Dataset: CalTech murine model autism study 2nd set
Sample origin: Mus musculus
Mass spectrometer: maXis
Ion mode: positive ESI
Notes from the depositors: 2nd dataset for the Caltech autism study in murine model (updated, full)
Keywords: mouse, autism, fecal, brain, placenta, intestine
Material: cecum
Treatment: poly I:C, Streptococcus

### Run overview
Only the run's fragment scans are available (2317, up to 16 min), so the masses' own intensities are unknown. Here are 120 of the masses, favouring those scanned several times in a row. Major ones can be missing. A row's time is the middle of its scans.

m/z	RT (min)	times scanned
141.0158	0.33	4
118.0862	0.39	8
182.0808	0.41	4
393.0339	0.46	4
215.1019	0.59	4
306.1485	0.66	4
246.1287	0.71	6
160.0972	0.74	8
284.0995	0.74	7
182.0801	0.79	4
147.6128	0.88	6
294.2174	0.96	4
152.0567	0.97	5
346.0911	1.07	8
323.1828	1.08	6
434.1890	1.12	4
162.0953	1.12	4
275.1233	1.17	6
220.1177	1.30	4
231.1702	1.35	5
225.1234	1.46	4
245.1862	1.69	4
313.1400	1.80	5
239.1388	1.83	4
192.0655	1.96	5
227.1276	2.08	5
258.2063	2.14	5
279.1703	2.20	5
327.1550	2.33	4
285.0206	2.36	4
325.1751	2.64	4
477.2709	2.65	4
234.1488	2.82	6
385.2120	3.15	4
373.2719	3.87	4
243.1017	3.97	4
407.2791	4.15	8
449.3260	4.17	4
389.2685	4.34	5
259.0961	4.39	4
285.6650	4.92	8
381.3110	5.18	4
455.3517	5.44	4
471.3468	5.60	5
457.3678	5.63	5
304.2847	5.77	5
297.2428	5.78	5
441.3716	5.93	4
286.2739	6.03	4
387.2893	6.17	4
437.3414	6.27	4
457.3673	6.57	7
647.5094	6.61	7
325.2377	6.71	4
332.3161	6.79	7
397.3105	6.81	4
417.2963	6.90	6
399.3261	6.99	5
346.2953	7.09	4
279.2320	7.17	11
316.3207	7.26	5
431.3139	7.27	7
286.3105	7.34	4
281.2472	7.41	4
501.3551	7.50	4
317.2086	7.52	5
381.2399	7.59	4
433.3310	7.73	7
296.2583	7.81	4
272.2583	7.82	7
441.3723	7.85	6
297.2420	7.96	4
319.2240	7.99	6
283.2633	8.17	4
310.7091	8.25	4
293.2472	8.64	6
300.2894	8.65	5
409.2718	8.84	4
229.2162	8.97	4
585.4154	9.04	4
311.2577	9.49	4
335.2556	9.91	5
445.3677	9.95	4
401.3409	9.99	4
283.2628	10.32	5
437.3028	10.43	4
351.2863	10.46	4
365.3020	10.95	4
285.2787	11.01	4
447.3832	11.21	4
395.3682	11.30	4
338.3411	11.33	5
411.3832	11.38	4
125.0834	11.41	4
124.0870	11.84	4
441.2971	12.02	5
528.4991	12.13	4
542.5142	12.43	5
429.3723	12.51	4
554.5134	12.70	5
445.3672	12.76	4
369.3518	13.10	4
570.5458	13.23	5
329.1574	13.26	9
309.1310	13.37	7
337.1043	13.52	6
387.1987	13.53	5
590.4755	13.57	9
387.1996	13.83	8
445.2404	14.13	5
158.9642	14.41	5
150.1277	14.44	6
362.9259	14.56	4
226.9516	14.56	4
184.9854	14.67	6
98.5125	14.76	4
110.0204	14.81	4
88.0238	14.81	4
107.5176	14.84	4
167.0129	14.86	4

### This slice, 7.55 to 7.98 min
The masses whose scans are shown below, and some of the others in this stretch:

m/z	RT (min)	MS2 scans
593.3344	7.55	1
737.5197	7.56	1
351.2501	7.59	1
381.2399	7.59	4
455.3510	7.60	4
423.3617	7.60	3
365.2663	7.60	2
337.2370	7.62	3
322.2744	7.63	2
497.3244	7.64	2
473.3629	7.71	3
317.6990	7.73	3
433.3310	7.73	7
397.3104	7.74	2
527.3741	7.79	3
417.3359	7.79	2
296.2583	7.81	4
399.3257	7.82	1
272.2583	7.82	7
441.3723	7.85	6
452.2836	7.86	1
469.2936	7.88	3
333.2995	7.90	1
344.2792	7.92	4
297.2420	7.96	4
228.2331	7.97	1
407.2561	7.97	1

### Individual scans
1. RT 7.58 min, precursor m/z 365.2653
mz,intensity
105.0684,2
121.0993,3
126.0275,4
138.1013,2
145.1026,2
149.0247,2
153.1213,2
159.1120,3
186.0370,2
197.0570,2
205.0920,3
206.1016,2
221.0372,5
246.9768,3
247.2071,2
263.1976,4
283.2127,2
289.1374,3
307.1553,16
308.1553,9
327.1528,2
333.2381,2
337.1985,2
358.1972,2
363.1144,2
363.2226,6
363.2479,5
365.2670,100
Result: Precursor loses CH4O to 333.2381. Best ion formula, uncertain: C20H38NaO4+. This ion alone may not settle the call.

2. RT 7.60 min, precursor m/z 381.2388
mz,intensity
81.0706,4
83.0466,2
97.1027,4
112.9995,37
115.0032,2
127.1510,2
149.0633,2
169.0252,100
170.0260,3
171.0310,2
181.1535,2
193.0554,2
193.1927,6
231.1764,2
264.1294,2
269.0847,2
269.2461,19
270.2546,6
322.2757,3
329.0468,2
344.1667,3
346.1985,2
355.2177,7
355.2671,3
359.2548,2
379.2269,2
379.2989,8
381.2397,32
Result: Best ion formula, uncertain: C18H38O6P+. A better scan would help confirm this. Estimated probability 0.71.

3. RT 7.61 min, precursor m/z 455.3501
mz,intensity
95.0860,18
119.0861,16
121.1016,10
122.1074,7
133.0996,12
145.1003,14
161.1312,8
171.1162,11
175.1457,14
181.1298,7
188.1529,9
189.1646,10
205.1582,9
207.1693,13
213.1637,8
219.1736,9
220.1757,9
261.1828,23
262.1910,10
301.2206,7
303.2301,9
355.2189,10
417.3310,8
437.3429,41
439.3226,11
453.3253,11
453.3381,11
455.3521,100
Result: Assigned ions: 437.3429 C30H45O2+, 261.1828 C17H25O2+, 171.1162 C13H15+, 145.1003 C11H13+, 119.0861 C9H11+, 95.0860 C7H11+. Best ion formula, uncertain: C30H47O3+. Estimated probability 0.58.

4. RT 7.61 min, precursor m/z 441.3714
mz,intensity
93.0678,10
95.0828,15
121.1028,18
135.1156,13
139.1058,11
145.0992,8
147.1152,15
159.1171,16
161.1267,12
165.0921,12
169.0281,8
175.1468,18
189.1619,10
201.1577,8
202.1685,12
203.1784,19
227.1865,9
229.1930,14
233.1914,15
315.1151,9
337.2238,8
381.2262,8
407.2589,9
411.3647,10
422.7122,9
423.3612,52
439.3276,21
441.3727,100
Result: Precursor loses H2O to 423.3612. Assigned product ions: 423.3612 C30H47O+, 203.1784 C15H23+, 175.1468 C13H19+. Best ion formula, uncertain: C30H49O2+.

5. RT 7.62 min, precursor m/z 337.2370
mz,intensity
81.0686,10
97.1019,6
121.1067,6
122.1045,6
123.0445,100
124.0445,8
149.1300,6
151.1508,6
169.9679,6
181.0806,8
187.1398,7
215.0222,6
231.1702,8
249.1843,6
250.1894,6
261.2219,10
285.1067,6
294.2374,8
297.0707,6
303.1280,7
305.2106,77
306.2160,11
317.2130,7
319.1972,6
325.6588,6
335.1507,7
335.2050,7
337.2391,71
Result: Ion formula C20H33O4+; adduct and structure open. Estimated probability 0.96.

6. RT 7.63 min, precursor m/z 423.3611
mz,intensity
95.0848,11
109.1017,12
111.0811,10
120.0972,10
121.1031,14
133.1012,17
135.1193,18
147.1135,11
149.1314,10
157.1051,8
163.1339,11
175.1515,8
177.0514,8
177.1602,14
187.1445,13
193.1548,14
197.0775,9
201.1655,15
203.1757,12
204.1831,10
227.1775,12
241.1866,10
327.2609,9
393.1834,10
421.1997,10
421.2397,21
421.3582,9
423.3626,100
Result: Best ion formula, uncertain: C30H47O+. A better scan would help confirm this.

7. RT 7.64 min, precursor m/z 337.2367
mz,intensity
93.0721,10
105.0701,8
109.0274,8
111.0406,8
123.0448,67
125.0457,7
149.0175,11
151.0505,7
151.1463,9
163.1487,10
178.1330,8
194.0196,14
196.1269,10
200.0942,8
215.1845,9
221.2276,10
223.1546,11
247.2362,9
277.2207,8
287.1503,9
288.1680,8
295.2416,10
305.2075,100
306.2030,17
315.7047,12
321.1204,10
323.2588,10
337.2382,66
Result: Ion formula C20H33O4+; adduct and structure open. A better scan would help confirm this.

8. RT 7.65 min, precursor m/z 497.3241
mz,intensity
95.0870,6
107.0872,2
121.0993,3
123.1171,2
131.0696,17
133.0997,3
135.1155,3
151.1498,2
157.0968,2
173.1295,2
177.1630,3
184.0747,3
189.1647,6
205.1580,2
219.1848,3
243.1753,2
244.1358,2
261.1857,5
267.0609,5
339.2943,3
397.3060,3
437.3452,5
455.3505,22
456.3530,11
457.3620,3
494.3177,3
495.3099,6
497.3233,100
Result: Low-mass fragments fit 123.1171 C9H15+. No confident formula. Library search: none.

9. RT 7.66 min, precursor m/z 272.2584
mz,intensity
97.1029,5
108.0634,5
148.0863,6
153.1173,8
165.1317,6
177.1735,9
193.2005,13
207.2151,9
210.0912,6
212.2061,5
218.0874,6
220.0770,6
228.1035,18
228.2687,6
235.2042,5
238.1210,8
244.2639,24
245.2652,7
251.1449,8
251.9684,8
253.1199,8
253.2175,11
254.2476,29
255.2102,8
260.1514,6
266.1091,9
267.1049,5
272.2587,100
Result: Precursor loses H2O to 254.2476, CO to 244.2639, CO2 to 228.2687. Peaks explained: 254.2476 C16H32NO+, 244.2639 C15H34NO+, 228.2687 C15H34N+. Ion formula C16H34NO2+; adduct and structure open.

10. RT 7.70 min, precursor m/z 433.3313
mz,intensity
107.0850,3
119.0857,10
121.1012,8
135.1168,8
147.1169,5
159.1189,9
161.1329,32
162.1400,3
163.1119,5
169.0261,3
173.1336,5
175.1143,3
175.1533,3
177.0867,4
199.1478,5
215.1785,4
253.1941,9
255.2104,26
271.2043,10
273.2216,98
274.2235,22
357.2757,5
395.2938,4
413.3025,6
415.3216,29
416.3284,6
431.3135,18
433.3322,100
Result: Fragments: 415.3216 C27H43O3+, 273.2216 C19H29O+, 255.2104 C19H27+, 161.1329 C12H17+. Ion formula C27H45O4+; adduct and structure open. Estimated probability 1.00.

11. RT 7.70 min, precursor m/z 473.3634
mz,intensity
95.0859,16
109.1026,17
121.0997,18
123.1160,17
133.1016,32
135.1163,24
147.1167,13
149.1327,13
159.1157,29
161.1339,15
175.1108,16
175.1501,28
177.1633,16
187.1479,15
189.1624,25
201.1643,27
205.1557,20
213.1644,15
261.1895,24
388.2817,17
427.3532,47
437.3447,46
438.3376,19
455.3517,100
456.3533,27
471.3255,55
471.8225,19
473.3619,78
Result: Assigned product ions: 455.3517 C30H47O3+, 437.3447 C30H45O2+, 133.1016 C10H13+. Ion formula C30H49O4+; adduct and structure open. Estimated probability 1.00. Class: Prenol lipids.

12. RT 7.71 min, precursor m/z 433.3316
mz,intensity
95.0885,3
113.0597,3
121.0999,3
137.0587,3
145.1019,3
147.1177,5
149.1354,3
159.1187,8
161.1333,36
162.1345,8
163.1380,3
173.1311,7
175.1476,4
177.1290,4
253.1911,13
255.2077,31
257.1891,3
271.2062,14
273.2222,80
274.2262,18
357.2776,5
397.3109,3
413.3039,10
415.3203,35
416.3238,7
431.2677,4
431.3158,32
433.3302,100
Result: Assigned ions: 273.2222 C19H29O+, 161.1333 C12H17+. Likely formula C27H44O4 ([M+H]+, ion C27H45O4+). Estimated probability 0.96.

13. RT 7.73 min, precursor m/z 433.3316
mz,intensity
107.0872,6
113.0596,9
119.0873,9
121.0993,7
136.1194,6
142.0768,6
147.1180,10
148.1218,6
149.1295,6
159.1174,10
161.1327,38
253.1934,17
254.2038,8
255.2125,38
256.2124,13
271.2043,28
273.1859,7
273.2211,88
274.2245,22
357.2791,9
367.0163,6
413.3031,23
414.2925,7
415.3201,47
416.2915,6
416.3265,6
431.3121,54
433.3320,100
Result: Assigned ions: 415.3201 C27H43O3+, 273.2211 C19H29O+, 161.1327 C12H17+. Ion formula C27H45O4+; adduct and structure open. Estimated probability 0.99.

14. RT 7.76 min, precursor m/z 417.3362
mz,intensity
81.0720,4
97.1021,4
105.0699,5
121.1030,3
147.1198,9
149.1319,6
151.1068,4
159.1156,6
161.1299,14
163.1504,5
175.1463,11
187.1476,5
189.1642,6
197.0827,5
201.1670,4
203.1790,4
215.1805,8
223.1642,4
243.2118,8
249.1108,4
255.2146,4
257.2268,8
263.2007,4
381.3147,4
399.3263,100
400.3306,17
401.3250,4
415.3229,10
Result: Fragment formulas: 399.3263 C27H43O2+, 257.2268 C19H29+. [M+H]+ of C27H44O3. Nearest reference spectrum 3-hydroxy-5-cholestenoic acid, CC(CCCC(C)C1CCC2C3CC=C4CC(O)CCC4(C)C3CCC12C)C(=O)O; the fit is partial, so an isomer is as likely. Class: Lipids and lipid-like molecules / Steroids and steroid derivatives.

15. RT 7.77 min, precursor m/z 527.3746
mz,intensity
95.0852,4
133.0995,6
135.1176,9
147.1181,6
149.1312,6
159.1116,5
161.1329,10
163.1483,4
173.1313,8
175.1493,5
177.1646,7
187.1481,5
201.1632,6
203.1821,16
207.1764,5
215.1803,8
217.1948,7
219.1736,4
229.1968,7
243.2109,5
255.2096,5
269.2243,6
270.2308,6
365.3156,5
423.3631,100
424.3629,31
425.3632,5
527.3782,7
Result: Fragment formulas: 423.3631 C30H47O+, 161.1329 C12H17+. Ion formula C33H51O5+; adduct and structure open. Estimated probability 0.97.

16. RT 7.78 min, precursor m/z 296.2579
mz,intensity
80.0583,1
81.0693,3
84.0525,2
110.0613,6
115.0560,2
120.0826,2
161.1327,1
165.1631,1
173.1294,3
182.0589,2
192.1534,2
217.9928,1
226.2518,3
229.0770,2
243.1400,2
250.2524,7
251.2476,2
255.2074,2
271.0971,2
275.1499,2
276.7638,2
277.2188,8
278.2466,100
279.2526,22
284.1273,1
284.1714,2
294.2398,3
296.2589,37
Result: Precursor loses H2O to 278.2466. Ion formula C18H34NO2+; adduct and structure open. A better scan would help confirm this. Estimated probability 0.96.

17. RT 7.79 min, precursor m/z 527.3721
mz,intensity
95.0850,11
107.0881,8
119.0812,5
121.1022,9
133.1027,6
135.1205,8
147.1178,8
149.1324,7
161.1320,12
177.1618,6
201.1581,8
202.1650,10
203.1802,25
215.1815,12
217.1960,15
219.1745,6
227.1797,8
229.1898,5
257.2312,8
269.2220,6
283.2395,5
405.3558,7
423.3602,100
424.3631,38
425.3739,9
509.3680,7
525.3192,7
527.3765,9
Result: Assigned ions: 423.3602 C30H47O+, 203.1802 C15H23+. Ion formula C33H51O5+; adduct and structure open. Estimated probability 0.97.

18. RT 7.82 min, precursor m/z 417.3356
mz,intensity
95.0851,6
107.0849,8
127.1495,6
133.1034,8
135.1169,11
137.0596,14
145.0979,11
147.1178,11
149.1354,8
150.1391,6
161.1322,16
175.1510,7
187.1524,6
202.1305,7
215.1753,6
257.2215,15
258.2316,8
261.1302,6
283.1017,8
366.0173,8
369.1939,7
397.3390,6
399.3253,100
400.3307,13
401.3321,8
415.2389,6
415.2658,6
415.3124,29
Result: Assigned ions: 399.3253 C27H43O2+, 161.1322 C12H17+, 147.1178 C11H15+, 137.0596 C8H9O2+, 135.1169 C10H15+, 107.0849 C8H11+. Ion formula C27H45O3+; adduct and structure open. Estimated probability 1.00. Class: Steroids and steroid derivatives.

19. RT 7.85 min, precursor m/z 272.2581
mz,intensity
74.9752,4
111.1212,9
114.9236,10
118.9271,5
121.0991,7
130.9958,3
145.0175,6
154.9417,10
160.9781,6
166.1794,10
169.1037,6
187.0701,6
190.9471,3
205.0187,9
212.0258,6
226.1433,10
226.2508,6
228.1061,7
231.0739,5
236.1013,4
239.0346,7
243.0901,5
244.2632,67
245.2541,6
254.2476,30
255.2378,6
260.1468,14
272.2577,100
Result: Fragment formulas: 254.2476 C16H32NO+, 244.2632 C15H34NO+. Ion formula C16H34NO2+; adduct and structure open. Estimated probability 0.93.

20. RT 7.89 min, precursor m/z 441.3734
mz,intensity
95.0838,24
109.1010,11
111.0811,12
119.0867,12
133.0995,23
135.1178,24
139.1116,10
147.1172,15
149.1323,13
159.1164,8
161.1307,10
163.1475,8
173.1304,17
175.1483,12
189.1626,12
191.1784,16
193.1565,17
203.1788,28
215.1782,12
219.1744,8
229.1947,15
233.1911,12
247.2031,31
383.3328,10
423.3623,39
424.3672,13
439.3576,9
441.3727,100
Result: Assigned ions: 423.3623 C30H47O+, 203.1788 C15H23+, 135.1178 C10H15+. Ion formula C30H49O2+; adduct and structure open. Estimated probability 1.00. Class: Prenol lipids.

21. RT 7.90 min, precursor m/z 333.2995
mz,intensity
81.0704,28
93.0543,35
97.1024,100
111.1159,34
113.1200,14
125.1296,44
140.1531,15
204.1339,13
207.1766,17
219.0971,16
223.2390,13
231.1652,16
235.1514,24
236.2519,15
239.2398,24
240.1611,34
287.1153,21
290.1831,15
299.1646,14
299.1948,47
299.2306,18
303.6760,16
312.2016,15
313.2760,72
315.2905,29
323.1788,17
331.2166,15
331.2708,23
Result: Peaks explained: 315.2905 C19H39O3+, 111.1159 C8H15+, 97.1024 C7H13+, 93.0543 C3H9O3+. Best ion formula, uncertain: C19H41O4+. Much of the strong signal is not assigned to this ion.

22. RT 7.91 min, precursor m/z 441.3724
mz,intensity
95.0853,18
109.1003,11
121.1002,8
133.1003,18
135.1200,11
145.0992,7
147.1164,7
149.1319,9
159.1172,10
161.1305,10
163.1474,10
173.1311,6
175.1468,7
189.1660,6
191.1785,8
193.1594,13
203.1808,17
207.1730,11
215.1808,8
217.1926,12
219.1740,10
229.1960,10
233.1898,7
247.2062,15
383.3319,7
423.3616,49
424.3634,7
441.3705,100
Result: The precursor loses H2O (water) to 423.3616. Formula C30H48O2, ion [M+H]+. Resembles Soyaspongenol C (C1CC2(C)C(CCC3(C)C2CC=C2C4CC(C)(C)C=CC4(C)CCC23C)C(C)(CO)C1O) but not peak for peak; possibly an isomer. (Prenol lipids)

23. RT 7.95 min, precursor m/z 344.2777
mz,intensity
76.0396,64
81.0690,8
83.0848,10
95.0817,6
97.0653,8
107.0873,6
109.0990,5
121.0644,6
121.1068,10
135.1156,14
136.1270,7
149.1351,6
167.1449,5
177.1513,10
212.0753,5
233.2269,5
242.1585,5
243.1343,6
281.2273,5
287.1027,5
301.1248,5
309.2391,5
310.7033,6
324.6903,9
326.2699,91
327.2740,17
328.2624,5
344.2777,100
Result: Ion formula C19H38NO4+; adduct and structure open. Estimated probability 0.93. Class: Carboxylic acids and derivatives.

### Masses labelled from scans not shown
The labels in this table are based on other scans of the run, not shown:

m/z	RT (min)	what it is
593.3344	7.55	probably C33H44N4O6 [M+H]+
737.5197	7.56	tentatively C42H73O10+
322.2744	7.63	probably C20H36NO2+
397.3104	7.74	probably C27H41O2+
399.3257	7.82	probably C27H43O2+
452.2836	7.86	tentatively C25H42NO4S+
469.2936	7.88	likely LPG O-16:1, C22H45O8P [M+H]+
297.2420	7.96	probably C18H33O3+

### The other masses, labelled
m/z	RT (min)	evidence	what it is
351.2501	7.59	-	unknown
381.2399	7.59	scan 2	tentatively C18H38O6P+
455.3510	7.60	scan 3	tentatively C30H47O3+
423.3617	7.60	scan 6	tentatively C30H47O+
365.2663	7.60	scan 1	tentatively C20H38NaO4+
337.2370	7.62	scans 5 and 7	C20H33O4+
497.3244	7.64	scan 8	unknown
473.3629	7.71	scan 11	C30H49O4+
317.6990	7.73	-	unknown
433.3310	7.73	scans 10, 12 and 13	probably C27H44O4 [M+H]+
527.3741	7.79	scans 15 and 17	C33H51O5+
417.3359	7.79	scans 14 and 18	tentatively 3-hydroxy-5-cholestenoic acid or an isomer, C27H44O3 [M+H]+
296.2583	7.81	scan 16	probably C18H34NO2+
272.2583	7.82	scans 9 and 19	probably C16H34NO2+
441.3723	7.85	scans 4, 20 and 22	tentatively Soyaspongenol C or an isomer, C30H48O2 [M+H]+
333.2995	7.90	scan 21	tentatively C19H41O4+ (the spectrum may be mixed)
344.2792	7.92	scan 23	C19H38NO4+
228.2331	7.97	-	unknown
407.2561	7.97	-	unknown